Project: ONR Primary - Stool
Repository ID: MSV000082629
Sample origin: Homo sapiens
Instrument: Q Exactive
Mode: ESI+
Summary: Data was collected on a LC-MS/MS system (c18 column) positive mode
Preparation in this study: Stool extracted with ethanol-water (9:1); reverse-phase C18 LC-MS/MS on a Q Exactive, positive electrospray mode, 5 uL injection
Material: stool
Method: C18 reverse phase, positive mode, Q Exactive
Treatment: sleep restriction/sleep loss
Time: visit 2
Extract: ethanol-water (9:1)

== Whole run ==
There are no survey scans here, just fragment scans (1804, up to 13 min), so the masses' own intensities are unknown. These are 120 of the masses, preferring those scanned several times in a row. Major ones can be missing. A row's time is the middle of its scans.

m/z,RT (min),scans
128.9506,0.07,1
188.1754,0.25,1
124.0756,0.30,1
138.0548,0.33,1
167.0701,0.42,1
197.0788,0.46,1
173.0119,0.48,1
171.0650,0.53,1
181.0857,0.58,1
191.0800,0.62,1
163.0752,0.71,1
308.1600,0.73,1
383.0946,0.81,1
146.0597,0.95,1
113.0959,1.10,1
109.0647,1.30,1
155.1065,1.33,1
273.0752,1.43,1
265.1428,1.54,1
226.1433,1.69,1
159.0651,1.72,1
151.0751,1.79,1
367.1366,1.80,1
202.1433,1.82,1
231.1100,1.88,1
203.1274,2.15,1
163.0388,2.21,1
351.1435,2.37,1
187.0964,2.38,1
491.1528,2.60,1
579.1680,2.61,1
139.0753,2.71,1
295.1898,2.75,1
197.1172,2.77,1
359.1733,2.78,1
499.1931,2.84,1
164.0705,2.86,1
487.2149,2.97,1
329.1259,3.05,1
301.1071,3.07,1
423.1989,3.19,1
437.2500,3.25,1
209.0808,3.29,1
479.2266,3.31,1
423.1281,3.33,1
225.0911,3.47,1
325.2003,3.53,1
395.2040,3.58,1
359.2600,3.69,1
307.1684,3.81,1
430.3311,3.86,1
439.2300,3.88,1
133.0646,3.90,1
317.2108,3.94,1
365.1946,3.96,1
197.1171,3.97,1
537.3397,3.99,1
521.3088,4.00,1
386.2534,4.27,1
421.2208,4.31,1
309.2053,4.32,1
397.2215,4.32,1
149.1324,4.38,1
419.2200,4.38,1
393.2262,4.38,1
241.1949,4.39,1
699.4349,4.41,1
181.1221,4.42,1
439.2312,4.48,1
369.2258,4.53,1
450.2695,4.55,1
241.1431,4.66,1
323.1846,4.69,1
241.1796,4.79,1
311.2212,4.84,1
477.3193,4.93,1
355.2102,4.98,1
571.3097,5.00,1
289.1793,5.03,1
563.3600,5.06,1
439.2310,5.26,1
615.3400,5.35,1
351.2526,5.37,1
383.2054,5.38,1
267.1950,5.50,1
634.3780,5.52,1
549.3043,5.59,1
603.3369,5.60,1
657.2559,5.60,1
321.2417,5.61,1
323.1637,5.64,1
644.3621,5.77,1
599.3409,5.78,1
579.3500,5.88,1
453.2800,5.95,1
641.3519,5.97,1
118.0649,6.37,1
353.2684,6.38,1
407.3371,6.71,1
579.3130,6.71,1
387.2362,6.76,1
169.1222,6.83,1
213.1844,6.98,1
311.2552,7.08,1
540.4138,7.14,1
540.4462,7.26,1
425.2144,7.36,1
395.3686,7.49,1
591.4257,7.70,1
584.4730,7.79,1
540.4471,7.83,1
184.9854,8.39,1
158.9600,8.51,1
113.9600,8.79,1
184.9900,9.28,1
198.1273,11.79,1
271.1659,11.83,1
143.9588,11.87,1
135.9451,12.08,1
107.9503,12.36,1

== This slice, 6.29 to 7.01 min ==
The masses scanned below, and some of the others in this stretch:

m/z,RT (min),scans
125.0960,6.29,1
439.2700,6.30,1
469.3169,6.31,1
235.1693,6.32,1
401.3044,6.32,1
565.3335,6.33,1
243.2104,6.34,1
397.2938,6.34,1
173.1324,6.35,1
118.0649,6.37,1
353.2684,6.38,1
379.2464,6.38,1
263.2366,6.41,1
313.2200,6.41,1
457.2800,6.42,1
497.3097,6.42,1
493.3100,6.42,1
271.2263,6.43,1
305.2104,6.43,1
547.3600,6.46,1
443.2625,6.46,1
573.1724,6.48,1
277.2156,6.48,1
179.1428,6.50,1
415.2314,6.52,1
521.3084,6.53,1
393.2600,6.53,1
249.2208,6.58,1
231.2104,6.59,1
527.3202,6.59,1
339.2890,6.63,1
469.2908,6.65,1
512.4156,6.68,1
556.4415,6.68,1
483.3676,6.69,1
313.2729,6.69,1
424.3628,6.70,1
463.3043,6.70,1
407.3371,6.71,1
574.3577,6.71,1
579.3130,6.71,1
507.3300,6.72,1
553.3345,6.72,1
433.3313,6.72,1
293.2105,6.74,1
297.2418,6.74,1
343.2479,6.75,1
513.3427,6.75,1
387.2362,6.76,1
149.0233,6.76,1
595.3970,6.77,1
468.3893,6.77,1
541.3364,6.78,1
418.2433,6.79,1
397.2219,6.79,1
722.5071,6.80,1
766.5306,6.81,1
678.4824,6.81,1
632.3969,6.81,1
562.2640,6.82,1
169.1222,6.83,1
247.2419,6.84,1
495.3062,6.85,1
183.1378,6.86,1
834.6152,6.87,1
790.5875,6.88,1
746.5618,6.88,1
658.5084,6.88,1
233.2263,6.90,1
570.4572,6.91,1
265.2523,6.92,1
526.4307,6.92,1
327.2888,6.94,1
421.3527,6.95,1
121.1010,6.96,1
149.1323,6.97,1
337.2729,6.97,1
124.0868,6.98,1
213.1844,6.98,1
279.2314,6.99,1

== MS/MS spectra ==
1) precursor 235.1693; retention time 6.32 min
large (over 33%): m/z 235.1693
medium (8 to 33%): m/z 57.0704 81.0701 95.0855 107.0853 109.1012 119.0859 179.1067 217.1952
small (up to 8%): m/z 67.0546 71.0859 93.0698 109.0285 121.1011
Likely formula C15H22O2 ([M+H]+, ion C15H23O2+). Estimated probability 0.95.
Fragment ions:
  57.0704 = C4H9+
  67.0546 = C5H7+
  71.0859 = C5H11+
  81.0701 = C6H9+
  93.0698 = C7H9+
  95.0855 = C7H11+
  107.0853 = C8H11+
  109.0285 = C6H5O2+
  109.1012 = C8H13+
  119.0859 = C9H11+
  179.1067 = C11H15O2+ loss of C4H8
  235.1693 = C15H23O2+ precursor
Chance of each structure for C15H22O2 [M+H]+:
  3,5-Ditert-butyl-4-hydroxybenzaldehyde, CC(C)(C)c1cc(C=O)cc(C(C)(C)C)c1O, p=0.22
  3,5-Di-tert-butylsalicylaldehyde, CC(C)(C)c1cc(C=O)c(O)c(C(C)(C)C)c1, p=0.13
  3,5-Di-tert-butylbenzoic acid, CC(C)(C)c1cc(C(=O)O)cc(C(C)(C)C)c1, p=0.04
  none of these, p=0.61

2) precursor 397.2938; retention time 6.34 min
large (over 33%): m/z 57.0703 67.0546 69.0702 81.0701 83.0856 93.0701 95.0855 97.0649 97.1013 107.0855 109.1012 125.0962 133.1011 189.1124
Ion formula probably C23H41O5+. Estimated probability 0.83.
Fragment ions:
  57.0703 = C4H9+
  67.0546 = C5H7+
  69.0702 = C5H9+
  81.0701 = C6H9+
  83.0856 = C6H11+
  93.0701 = C7H9+
  95.0855 = C7H11+
  97.0649 = C6H9O+
  97.1013 = C7H13+
  107.0855 = C8H11+
  109.1012 = C8H13+
  133.1011 = C10H13+
  189.1124 = C9H17O4+

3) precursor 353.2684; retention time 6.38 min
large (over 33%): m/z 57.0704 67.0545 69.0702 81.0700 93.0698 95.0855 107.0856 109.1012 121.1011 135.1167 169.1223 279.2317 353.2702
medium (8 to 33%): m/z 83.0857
Composition C21H37O4+; not identified further. Estimated probability 1.00.
Fragment ions:
  57.0704 = C4H9+
  67.0545 = C5H7+
  69.0702 = C5H9+
  81.0700 = C6H9+
  83.0857 = C6H11+
  93.0698 = C7H9+
  95.0855 = C7H11+
  107.0856 = C8H11+
  109.1012 = C8H13+
  135.1167 = C10H15+
  169.1223 = C10H17O2+
  279.2317 = C18H31O2+ loss of C3H6O2
  353.2702 = C21H37O4+ precursor

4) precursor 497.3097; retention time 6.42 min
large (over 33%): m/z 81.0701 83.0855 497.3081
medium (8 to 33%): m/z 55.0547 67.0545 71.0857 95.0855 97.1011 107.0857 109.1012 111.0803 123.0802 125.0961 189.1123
Candidate ion formulas, none certain: C27H45O8+ 0.76. Under C27H45O8+: assigned ions: 189.1123 C9H17O4+, 111.0803 C7H11O+, 109.1012 C8H13+, 107.0857 C8H11+, 97.1011 C7H13+, 95.0855 C7H11+, 83.0855 C6H11+, 81.0701 C6H9+, 71.0857 C5H11+, 67.0545 C5H7+, 55.0547 C4H7+.

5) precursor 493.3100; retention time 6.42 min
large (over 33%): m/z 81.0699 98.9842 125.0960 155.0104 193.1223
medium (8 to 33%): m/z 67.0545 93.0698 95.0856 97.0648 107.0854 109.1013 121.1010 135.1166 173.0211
Fragments with one fitting formula: 135.1166 C10H15+, 109.1013 C8H13+, 107.0854 C8H11+, 97.0648 C6H9O+, 95.0856 C7H11+, 93.0698 C7H9+, 81.0699 C6H9+, 67.0545 C5H7+.

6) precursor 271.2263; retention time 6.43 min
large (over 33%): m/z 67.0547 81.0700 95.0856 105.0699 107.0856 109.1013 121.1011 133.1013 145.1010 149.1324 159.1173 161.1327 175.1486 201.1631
Likely formula C16H30O3 ([M+H]+, ion C16H31O3+). Estimated probability 0.84.
Fragment ions:
  67.0547 = C5H7+
  81.0700 = C6H9+
  95.0856 = C7H11+
  105.0699 = C8H9+
  107.0856 = C8H11+
  109.1013 = C8H13+
  133.1013 = C10H13+
  145.1010 = C11H13+
  149.1324 = C11H17+
  175.1486 = C13H19+
  201.1631 = C15H21+

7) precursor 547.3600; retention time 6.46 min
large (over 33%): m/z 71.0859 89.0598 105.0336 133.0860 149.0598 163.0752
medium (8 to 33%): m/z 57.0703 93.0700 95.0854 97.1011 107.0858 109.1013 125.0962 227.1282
Candidate ion formulas, none certain: C30H52NaO7+ 0.28. Fragments with one fitting formula: 133.0860 C6H13O3+, 109.1013 C8H13+, 107.0858 C8H11+, 97.1011 C7H13+, 95.0854 C7H11+, 93.0700 C7H9+, 89.0598 C4H9O2+, 71.0859 C5H11+, 57.0703 C4H9+. Often a marker: 133.0860 (polyethylene glycol unit), 89.0598 (polyethylene glycol unit); isomers are possible.

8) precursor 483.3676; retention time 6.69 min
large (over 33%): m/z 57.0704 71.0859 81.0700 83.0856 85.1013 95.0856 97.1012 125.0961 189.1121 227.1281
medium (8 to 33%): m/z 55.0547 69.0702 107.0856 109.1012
Candidate ion formulas, none certain: C28H51O6+ 0.88. Top candidate: [M+H]+ of C28H50O6. Under C28H51O6+: assigned ions: 227.1281 C12H19O4+, 189.1121 C9H17O4+, 109.1012 C8H13+, 107.0856 C8H11+, 97.1012 C7H13+, 95.0856 C7H11+, 85.1013 C6H13+, 83.0856 C6H11+, 81.0700 C6H9+, 71.0859 C5H11+, 69.0702 C5H9+, 57.0704 C4H9+, 55.0547 C4H7+.

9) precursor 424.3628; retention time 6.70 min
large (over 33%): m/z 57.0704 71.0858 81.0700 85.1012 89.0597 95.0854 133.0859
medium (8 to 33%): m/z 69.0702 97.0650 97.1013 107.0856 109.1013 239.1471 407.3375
Ion formula probably C22H50NO6+. Another ion of the same compound would help confirm this. Estimated probability 0.72.
Fragment ions:
  57.0704 = C4H9+
  69.0702 = C5H9+
  71.0858 = C5H11+
  81.0700 = C6H9+
  85.1012 = C6H13+
  95.0854 = C7H11+
  97.0650 = C6H9O+
  97.1013 = C7H13+
  107.0856 = C8H11+
  109.1013 = C8H13+
  407.3375 = C22H47O6+ loss of NH3

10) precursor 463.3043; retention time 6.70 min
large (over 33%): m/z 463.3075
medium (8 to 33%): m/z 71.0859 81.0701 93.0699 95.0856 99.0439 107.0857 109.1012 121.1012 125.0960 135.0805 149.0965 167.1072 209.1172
Ion formula probably C27H43O6+. This scan alone may not settle the call. Estimated probability 0.85.
Fragment ions:
  71.0859 = C5H11+
  81.0701 = C6H9+
  93.0699 = C7H9+
  95.0856 = C7H11+
  99.0439 = C5H7O2+
  107.0857 = C8H11+
  109.1012 = C8H13+
  149.0965 = C10H13O+
  167.1072 = C10H15O2+
  209.1172 = C12H17O3+
  463.3075 = C27H43O6+ precursor

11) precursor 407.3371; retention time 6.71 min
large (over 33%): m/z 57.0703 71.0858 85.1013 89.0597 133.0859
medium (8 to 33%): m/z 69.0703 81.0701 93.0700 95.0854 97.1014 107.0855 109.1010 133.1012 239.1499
[M+H]+ of C22H46O6; probably Laureth-5, CCCCCCCCCCCCOCCOCCOCCOCCOCCO or a near isomer. Estimated probability 0.79. Class: Organooxygen compounds.
Fragment ions:
  57.0703 = C4H9+
  69.0703 = C5H9+
  71.0858 = C5H11+
  81.0701 = C6H9+
  85.1013 = C6H13+
  93.0700 = C7H9+
  95.0854 = C7H11+
  97.1014 = C7H13+
  107.0855 = C8H11+
  109.1010 = C8H13+
  133.1012 = C10H13+
  239.1499 = C10H23O6+

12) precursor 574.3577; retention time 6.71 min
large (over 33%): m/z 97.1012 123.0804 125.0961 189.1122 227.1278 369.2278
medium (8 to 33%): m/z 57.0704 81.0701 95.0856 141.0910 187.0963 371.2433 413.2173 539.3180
Ion formula probably C29H52NO10+.
Fragment ions:
  57.0704 = C4H9+
  81.0701 = C6H9+
  95.0856 = C7H11+
  97.1012 = C7H13+
  141.0910 = C8H13O2+
  187.0963 = C9H15O4+
  189.1122 = C9H17O4+
  227.1278 = C12H19O4+
  369.2278 = C20H33O6+
  371.2433 = C20H35O6+
  413.2173 = C21H33O8+

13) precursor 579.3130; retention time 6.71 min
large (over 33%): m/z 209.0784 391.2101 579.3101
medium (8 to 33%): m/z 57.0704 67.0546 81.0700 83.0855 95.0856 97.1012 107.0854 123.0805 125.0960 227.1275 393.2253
Candidate ion formulas, none certain: C29H48NaO10+ 0.29. Fragments with one fitting formula: 107.0854 C8H11+, 97.1012 C7H13+, 95.0856 C7H11+, 83.0855 C6H11+, 81.0700 C6H9+, 67.0546 C5H7+.

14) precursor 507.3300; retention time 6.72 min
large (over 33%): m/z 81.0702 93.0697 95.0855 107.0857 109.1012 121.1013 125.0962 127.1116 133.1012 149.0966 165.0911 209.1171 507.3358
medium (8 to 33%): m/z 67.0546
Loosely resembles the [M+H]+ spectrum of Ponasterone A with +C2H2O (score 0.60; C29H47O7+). Candidate ion formulas, none certain: C29H47O7+ 0.26. Fragments with one fitting formula: 165.0911 C10H13O2+, 133.1012 C10H13+, 127.1116 C8H15O+, 109.1012 C8H13+, 107.0857 C8H11+, 95.0855 C7H11+, 93.0697 C7H9+, 81.0702 C6H9+, 67.0546 C5H7+.

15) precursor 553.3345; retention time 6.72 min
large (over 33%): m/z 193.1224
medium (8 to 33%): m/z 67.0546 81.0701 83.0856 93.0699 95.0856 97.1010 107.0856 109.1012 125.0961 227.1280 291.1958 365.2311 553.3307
Ion formula probably C28H50NaO9+.
Fragment ions:
  67.0546 = C5H7+
  81.0701 = C6H9+
  83.0856 = C6H11+
  93.0699 = C7H9+
  95.0856 = C7H11+
  97.1010 = C7H13+
  107.0856 = C8H11+
  109.1012 = C8H13+
  193.1224 = C12H17O2+
  227.1280 = C12H19O4+
  291.1958 = C18H27O3+
  365.2311 = C21H33O5+
  553.3307 = C28H50NaO9+ precursor

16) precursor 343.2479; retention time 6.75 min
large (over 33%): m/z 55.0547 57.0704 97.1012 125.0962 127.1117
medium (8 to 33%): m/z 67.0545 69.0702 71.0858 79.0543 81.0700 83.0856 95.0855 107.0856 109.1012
Ion formula probably C19H35O5+. This scan alone may not settle the call. Estimated probability 0.90.
Fragment ions:
  55.0547 = C4H7+
  57.0704 = C4H9+
  67.0545 = C5H7+
  69.0702 = C5H9+
  71.0858 = C5H11+
  79.0543 = C6H7+
  81.0700 = C6H9+
  83.0856 = C6H11+
  95.0855 = C7H11+
  97.1012 = C7H13+
  107.0856 = C8H11+
  109.1012 = C8H13+
  127.1117 = C8H15O+

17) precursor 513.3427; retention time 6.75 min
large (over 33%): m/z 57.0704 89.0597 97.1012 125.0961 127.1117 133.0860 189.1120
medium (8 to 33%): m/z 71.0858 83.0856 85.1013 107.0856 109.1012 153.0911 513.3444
Ion formula probably C28H49O8+. Another ion of the same compound would help confirm this. Estimated probability 0.76.
Fragment ions:
  57.0704 = C4H9+
  71.0858 = C5H11+
  83.0856 = C6H11+
  85.1013 = C6H13+
  97.1012 = C7H13+
  107.0856 = C8H11+
  109.1012 = C8H13+
  127.1117 = C8H15O+
  153.0911 = C9H13O2+
  189.1120 = C9H17O4+
  513.3444 = C28H49O8+ precursor

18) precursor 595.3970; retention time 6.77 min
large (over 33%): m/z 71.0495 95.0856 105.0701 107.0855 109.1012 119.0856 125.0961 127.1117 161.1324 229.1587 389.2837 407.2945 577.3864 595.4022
Ion formula probably C37H55O6+. This scan alone may not settle the call. Estimated probability 0.76.
Fragment ions:
  71.0495 = C4H7O+
  95.0856 = C7H11+
  105.0701 = C8H9+
  107.0855 = C8H11+
  109.1012 = C8H13+
  119.0856 = C9H11+
  127.1117 = C8H15O+
  161.1324 = C12H17+
  229.1587 = C16H21O+
  389.2837 = C28H37O+
  407.2945 = C28H39O2+
  595.4022 = C37H55O6+ precursor

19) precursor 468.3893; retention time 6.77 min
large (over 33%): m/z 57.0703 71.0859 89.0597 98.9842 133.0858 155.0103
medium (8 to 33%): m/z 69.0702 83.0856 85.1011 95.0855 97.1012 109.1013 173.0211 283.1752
Likely formula C24H50O7 ([M+NH4]+, ion C24H54NO7+). Estimated probability 0.79. Class: Organooxygen compounds.
Fragment ions:
  57.0703 = C4H9+
  69.0702 = C5H9+
  71.0859 = C5H11+
  83.0856 = C6H11+
  85.1011 = C6H13+
  95.0855 = C7H11+
  97.1012 = C7H13+
  109.1013 = C8H13+
  283.1752 = C12H27O7+
Chance of each structure for C24H50O7 [M+NH4]+:
  Hexaethylene glycol monododecyl ether, CCCCCCCCCCCCOCCOCCOCCOCCOCCOCCO, p=0.16
  CCCCCCCC(CCCC)OCCOCCOCCOCCOCCOCCO, p=0.06
  CCCCCCCCCCC(C)OCCOCCOCCOCCOCCOCCO (in silico), p=0.05
  none of these, p=0.73

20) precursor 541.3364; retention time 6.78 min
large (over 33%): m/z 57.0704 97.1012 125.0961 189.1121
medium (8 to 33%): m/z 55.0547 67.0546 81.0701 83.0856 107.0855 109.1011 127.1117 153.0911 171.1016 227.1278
Ion formula probably C29H49O9+. Estimated probability 0.59.
Fragment ions:
  55.0547 = C4H7+
  57.0704 = C4H9+
  67.0546 = C5H7+
  81.0701 = C6H9+
  83.0856 = C6H11+
  97.1012 = C7H13+
  107.0855 = C8H11+
  109.1011 = C8H13+
  127.1117 = C8H15O+
  153.0911 = C9H13O2+
  171.1016 = C9H15O3+
  189.1121 = C9H17O4+
  227.1278 = C12H19O4+

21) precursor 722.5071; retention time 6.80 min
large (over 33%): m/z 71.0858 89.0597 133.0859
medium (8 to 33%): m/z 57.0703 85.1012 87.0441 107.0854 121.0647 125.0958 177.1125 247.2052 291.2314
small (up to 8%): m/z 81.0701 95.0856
Tentatively CCCCCCCCCc1ccc(OCCOCCOCCOCCOCCOCCOCCOCCOCCOCCOCCO)cc1 or a related isomer (C37H68O12, [M+NH4]+). Estimated probability 0.52. Class: Phenol ethers.
Fragment ions:
  57.0703 = C4H9+
  71.0858 = C5H11+
  81.0701 = C6H9+
  85.1012 = C6H13+
  87.0441 = C4H7O2+
  89.0597 = C4H9O2+
  95.0856 = C7H11+
  107.0854 = C8H11+
  121.0647 = C8H9O+
  133.0859 = C6H13O3+
  177.1125 = C8H17O4+
  247.2052 = C17H27O+
  291.2314 = C19H31O2+
Chance of each structure for C37H68O12 [M+NH4]+:
  CCCCCCCCCc1ccc(OCCOCCOCCOCCOCCOCCOCCOCCOCCOCCOCCO)cc1, p=0.37
  CCCCCCC(C)(C)c1ccc(OCCOCCOCCOCCOCCOCCOCCOCCOCCOCCOCCO)cc1, p=0.11
  CCC(C)CCC(CC)c1ccc(OCCOCCOCCOCCOCCOCCOCCOCCOCCOCCOCCO)cc1, p=0.06
  none of these, p=0.46

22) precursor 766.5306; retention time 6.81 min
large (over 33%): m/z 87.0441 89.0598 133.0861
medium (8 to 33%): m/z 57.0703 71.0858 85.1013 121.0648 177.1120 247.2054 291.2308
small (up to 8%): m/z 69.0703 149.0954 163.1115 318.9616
Tentatively CCCCCCCCCc1ccc(OCCOCCOCCOCCOCCOCCOCCOCCOCCOCCOCCOCCO)cc1 or a related isomer (C39H72O13, [M+NH4]+). Estimated probability 0.53. Class: Phenol ethers.
Fragment ions:
  57.0703 = C4H9+
  69.0703 = C5H9+
  71.0858 = C5H11+
  85.1013 = C6H13+
  87.0441 = C4H7O2+
  89.0598 = C4H9O2+
  121.0648 = C8H9O+
  133.0861 = C6H13O3+
  149.0954 = C10H13O+
  163.1115 = C11H15O+
  177.1120 = C8H17O4+
  247.2054 = C17H27O+
Chance of each structure for C39H72O13 [M+NH4]+:
  CCCCCCCCCc1ccc(OCCOCCOCCOCCOCCOCCOCCOCCOCCOCCOCCOCCO)cc1, p=0.34
  CCCCCCC(C)(C)c1ccc(OCCOCCOCCOCCOCCOCCOCCOCCOCCOCCOCCOCCO)cc1, p=0.10
  CCC(C)CCC(CC)c1ccc(OCCOCCOCCOCCOCCOCCOCCOCCOCCOCCOCCOCCO)cc1, p=0.06
  CCCCC(CCCC)c1ccc(OCCOCCOCCOCCOCCOCCOCCOCCOCCOCCOCCOCCO)cc1, p=0.03
  none of these, p=0.47

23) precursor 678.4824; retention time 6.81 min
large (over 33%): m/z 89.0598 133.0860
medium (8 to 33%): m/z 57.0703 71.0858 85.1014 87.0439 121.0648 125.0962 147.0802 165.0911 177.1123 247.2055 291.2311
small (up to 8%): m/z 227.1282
Fragments with one fitting formula: 165.0911 C10H13O2+, 147.0802 C10H11O+, 133.0860 C6H13O3+, 121.0648 C8H9O+, 89.0598 C4H9O2+, 87.0439 C4H7O2+, 85.1014 C6H13+, 71.0858 C5H11+, 57.0703 C4H9+. Often a marker: 133.0860 (polyethylene glycol unit), 89.0598 (polyethylene glycol unit); isomers are possible.

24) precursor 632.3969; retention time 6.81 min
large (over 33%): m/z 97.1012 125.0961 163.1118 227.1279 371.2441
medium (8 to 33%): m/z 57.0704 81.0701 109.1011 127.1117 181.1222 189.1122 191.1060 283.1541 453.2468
Ion formula probably C32H58NO11+.
Fragment ions:
  57.0704 = C4H9+
  81.0701 = C6H9+
  97.1012 = C7H13+
  109.1011 = C8H13+
  127.1117 = C8H15O+
  163.1118 = C11H15O+
  181.1222 = C11H17O2+
  189.1122 = C9H17O4+
  191.1060 = C12H15O2+
  227.1279 = C12H19O4+
  283.1541 = C15H23O5+

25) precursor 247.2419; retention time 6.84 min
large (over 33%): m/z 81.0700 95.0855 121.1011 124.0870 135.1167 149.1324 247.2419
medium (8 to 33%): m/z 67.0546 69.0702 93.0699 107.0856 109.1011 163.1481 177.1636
Composition C18H31+; not identified further. Estimated probability 1.00.
Fragment ions:
  67.0546 = C5H7+
  69.0702 = C5H9+
  81.0700 = C6H9+
  93.0699 = C7H9+
  95.0855 = C7H11+
  107.0856 = C8H11+
  109.1011 = C8H13+
  135.1167 = C10H15+
  149.1324 = C11H17+ loss of C7H14
  163.1481 = C12H19+ loss of C6H12
  177.1636 = C13H21+ loss of C5H10
  247.2419 = C18H31+ precursor

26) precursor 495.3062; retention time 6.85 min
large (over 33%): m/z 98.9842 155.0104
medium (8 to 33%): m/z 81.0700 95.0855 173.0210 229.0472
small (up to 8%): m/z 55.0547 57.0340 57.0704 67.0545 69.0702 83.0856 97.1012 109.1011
Likely formula C24H47O8P ([M+H]+, ion C24H48O8P+). Estimated probability 0.99. Class: Glycerophospholipids.
Fragment ions:
  55.0547 = C4H7+
  67.0545 = C5H7+
  69.0702 = C5H9+
  81.0700 = C6H9+
  83.0856 = C6H11+
  95.0855 = C7H11+
  97.1012 = C7H13+
  98.9842 = H4O4P+
  109.1011 = C8H13+
  155.0104 = C3H8O5P+
  173.0210 = C3H10O6P+
  229.0472 = C6H14O7P+

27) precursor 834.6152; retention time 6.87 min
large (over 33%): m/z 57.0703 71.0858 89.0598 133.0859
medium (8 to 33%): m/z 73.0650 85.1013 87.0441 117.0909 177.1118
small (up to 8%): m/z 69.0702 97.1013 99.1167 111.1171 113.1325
Likely formula C41H84O15 ([M+NH4]+, ion C41H88NO15+). Estimated probability 0.83. Class: Organooxygen compounds.
Fragment ions:
  57.0703 = C4H9+
  71.0858 = C5H11+
  73.0650 = C4H9O+
  85.1013 = C6H13+
  87.0441 = C4H7O2+
  89.0598 = C4H9O2+
  117.0909 = C6H13O2+
  133.0859 = C6H13O3+
  177.1118 = C8H17O4+
Chance of each structure for C41H84O15 [M+NH4]+:
  CCCCCCCCCCCCCOCCOCCOCCOCCOCCOCCOCCOCCOCCOCCOCCOCCOCCOCCO, p=0.28
  CC(C)CCCCCCCCCCOCCOCCOCCOCCOCCOCCOCCOCCOCCOCCOCCOCCOCCOCCO, p=0.06
  none of these, p=0.66

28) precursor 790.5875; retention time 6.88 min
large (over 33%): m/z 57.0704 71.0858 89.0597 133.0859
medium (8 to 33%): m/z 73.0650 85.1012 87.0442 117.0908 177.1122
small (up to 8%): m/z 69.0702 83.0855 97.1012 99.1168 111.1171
Likely formula C39H80O14 ([M+NH4]+, ion C39H84NO14+). Estimated probability 0.90. Class: Organooxygen compounds.
Fragment ions:
  57.0704 = C4H9+
  69.0702 = C5H9+
  71.0858 = C5H11+
  73.0650 = C4H9O+
  83.0855 = C6H11+
  85.1012 = C6H13+
  87.0442 = C4H7O2+
  89.0597 = C4H9O2+
  97.1012 = C7H13+
  117.0908 = C6H13O2+
  133.0859 = C6H13O3+
  177.1122 = C8H17O4+
Chance of each structure for C39H80O14 [M+NH4]+:
  CCCCCCCCCCCCCOCCOCCOCCOCCOCCOCCOCCOCCOCCOCCOCCOCCOCCO, p=0.26
  CC(C)CCCCCCCCCCOCCOCCOCCOCCOCCOCCOCCOCCOCCOCCOCCOCCOCCO, p=0.05
  none of these, p=0.69

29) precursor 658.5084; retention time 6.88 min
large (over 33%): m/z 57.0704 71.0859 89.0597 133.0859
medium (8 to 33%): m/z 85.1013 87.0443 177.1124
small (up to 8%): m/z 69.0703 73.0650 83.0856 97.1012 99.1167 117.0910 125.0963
Tentatively C13-Alcohol-10-ethoxylate, CCCCCCCCCCCCCOCCOCCOCCOCCOCCOCCOCCOCCOCCOCCO or a related isomer (C33H68O11, [M+NH4]+). Estimated probability 0.52. Class: Organooxygen compounds.
Fragment ions:
  57.0704 = C4H9+
  69.0703 = C5H9+
  71.0859 = C5H11+
  73.0650 = C4H9O+
  83.0856 = C6H11+
  85.1013 = C6H13+
  87.0443 = C4H7O2+
  89.0597 = C4H9O2+
  97.1012 = C7H13+
  99.1167 = C7H15+
  117.0910 = C6H13O2+
  133.0859 = C6H13O3+
  177.1124 = C8H17O4+
Chance of each structure for C33H68O11 [M+NH4]+:
  C13-Alcohol-10-ethoxylate, CCCCCCCCCCCCCOCCOCCOCCOCCOCCOCCOCCOCCOCCOCCO, p=0.38
  CC(C)CCCCCCCCCCOCCOCCOCCOCCOCCOCCOCCOCCOCCOCCO, p=0.04
  none of these, p=0.58

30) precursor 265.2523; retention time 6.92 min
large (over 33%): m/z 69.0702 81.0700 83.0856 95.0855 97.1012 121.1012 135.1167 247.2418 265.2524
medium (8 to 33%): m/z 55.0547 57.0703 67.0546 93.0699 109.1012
C18H34O2, seen as [M+H-H2O]+: FA 18:1. Class: fatty acid.
Fragment ions:
  55.0547 = C4H7+
  57.0703 = C4H9+
  67.0546 = C5H7+
  69.0702 = C5H9+
  81.0700 = C6H9+
  83.0856 = C6H11+
  93.0699 = C7H9+
  95.0855 = C7H11+
  97.1012 = C7H13+
  109.1012 = C8H13+
  135.1167 = C10H15+
  247.2418 = C18H31+ loss of H2O
  265.2524 = C18H33O+ precursor

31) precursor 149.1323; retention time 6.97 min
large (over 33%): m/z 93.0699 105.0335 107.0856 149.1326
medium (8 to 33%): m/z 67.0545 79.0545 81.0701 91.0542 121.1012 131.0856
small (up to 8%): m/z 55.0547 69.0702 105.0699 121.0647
Composition C11H17+; not identified further. Possibly formed in the source. Estimated probability 1.00.
Fragment ions:
  55.0547 = C4H7+ loss of C7H10
  67.0545 = C5H7+ loss of C6H10
  69.0702 = C5H9+ loss of C6H8
  79.0545 = C6H7+ loss of C5H10
  81.0701 = C6H9+ loss of C5H8
  91.0542 = C7H7+ loss of C4H10
  93.0699 = C7H9+ loss of C4H8
  105.0699 = C8H9+ loss of C3H8
  107.0856 = C8H11+ loss of C3H6
  149.1326 = C11H17+ precursor

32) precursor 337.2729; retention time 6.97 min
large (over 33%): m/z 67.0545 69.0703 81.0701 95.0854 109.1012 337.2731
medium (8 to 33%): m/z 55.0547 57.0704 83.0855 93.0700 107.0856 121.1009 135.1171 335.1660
A weak lead: MG 18:2, C21H38O4, [M+H-H2O]+. Estimated probability 0.69.
Fragment ions:
  55.0547 = C4H7+
  57.0704 = C4H9+
  67.0545 = C5H7+
  69.0703 = C5H9+
  81.0701 = C6H9+
  83.0855 = C6H11+
  93.0700 = C7H9+
  95.0854 = C7H11+
  107.0856 = C8H11+
  109.1012 = C8H13+
  135.1171 = C10H15+
  337.2731 = C21H37O3+ precursor

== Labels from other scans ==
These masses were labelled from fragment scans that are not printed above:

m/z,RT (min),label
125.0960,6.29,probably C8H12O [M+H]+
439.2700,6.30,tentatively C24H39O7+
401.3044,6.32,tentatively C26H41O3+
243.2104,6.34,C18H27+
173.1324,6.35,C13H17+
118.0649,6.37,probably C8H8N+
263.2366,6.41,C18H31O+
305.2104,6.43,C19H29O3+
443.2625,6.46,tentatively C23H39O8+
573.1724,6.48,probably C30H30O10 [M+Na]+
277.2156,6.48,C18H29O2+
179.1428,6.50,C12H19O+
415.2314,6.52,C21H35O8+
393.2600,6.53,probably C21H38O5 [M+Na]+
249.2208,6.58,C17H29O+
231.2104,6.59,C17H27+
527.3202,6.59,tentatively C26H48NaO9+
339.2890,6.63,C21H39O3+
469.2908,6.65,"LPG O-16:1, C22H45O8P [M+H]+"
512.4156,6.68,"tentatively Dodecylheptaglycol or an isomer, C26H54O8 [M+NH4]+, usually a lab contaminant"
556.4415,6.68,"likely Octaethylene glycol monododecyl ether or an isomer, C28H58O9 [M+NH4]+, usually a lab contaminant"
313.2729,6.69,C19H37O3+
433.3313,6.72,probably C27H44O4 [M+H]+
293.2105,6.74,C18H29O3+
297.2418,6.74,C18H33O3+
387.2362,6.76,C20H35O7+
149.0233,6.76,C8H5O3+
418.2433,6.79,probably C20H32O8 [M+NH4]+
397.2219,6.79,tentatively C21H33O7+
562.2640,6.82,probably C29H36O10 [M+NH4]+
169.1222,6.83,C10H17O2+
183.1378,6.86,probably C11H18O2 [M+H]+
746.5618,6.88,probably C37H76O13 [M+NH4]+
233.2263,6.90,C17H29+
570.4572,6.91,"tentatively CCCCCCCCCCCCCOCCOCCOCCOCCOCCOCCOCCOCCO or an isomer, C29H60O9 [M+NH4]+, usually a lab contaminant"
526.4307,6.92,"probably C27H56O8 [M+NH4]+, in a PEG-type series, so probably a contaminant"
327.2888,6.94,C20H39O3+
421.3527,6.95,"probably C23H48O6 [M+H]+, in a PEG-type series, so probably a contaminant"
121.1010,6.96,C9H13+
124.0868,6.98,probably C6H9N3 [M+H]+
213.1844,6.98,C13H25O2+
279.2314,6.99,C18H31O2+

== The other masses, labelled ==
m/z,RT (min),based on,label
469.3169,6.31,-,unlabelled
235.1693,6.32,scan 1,probably C15H22O2 [M+H]+
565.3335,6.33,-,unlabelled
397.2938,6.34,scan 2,tentatively C23H41O5+
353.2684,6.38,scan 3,C21H37O4+
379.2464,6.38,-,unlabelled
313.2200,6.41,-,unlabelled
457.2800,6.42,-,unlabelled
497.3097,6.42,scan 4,unlabelled
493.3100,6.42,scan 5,unlabelled
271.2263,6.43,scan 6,probably C16H30O3 [M+H]+
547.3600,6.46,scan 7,unlabelled
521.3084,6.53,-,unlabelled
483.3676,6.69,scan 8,unlabelled
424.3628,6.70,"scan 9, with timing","probably [M+NH4]+ of the molecule that gives 407.3371 (likely Laureth-5 or an isomer), usually a lab contaminant"
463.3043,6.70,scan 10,tentatively C27H43O6+
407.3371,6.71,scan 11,"likely Laureth-5 or an isomer, C22H46O6 [M+H]+, usually a lab contaminant"
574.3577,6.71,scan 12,tentatively C29H52NO10+
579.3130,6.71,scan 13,unlabelled
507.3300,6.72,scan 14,unlabelled
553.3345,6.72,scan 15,tentatively C28H50NaO9+
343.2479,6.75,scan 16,tentatively C19H35O5+
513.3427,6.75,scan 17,tentatively C28H49O8+
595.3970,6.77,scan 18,tentatively C37H55O6+
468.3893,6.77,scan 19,"probably C24H50O7 [M+NH4]+, in a PEG-type series, so probably a contaminant"
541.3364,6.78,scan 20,tentatively C29H49O9+
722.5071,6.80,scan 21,"tentatively CCCCCCCCCc1ccc(OCCOCCOCCOCCOCCOCCOCCOCCOCCOCCOCCO)cc1 or an isomer, C37H68O12 [M+NH4]+, usually a lab contaminant"
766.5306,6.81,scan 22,"tentatively CCCCCCCCCc1ccc(OCCOCCOCCOCCOCCOCCOCCOCCOCCOCCOCCOCCO)cc1 or an isomer, C39H72O13 [M+NH4]+, usually a lab contaminant"
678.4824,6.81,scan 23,unlabelled
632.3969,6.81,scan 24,tentatively C32H58NO11+
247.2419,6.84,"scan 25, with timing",probably [M+H-2H2O]+ of the molecule that gives 265.2523 (putatively FA 18:1)
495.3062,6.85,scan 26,probably C24H47O8P [M+H]+
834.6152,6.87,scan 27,probably C41H84O15 [M+NH4]+
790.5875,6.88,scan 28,probably C39H80O14 [M+NH4]+
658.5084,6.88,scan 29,"tentatively C13-Alcohol-10-ethoxylate or an isomer, C33H68O11 [M+NH4]+, usually a lab contaminant"
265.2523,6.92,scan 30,"putatively FA 18:1, C18H34O2 [M+H-H2O]+"
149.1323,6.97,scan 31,C11H17+
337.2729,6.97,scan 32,"tentatively MG 18:2, C21H38O4 [M+H-H2O]+"

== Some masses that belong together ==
- At 6.71 min, 2 masses probably come from one molecule, likely Laureth-5 or an isomer (C22H46O6), usually a lab contaminant: 407.3371 [M+H]+ and 424.3628 [M+NH4]+.
- At 6.92 min, 2 masses probably come from one molecule, putatively FA 18:1 (C18H34O2): 265.2523 [M+H-H2O]+ and 247.2419 [M+H-2H2O]+.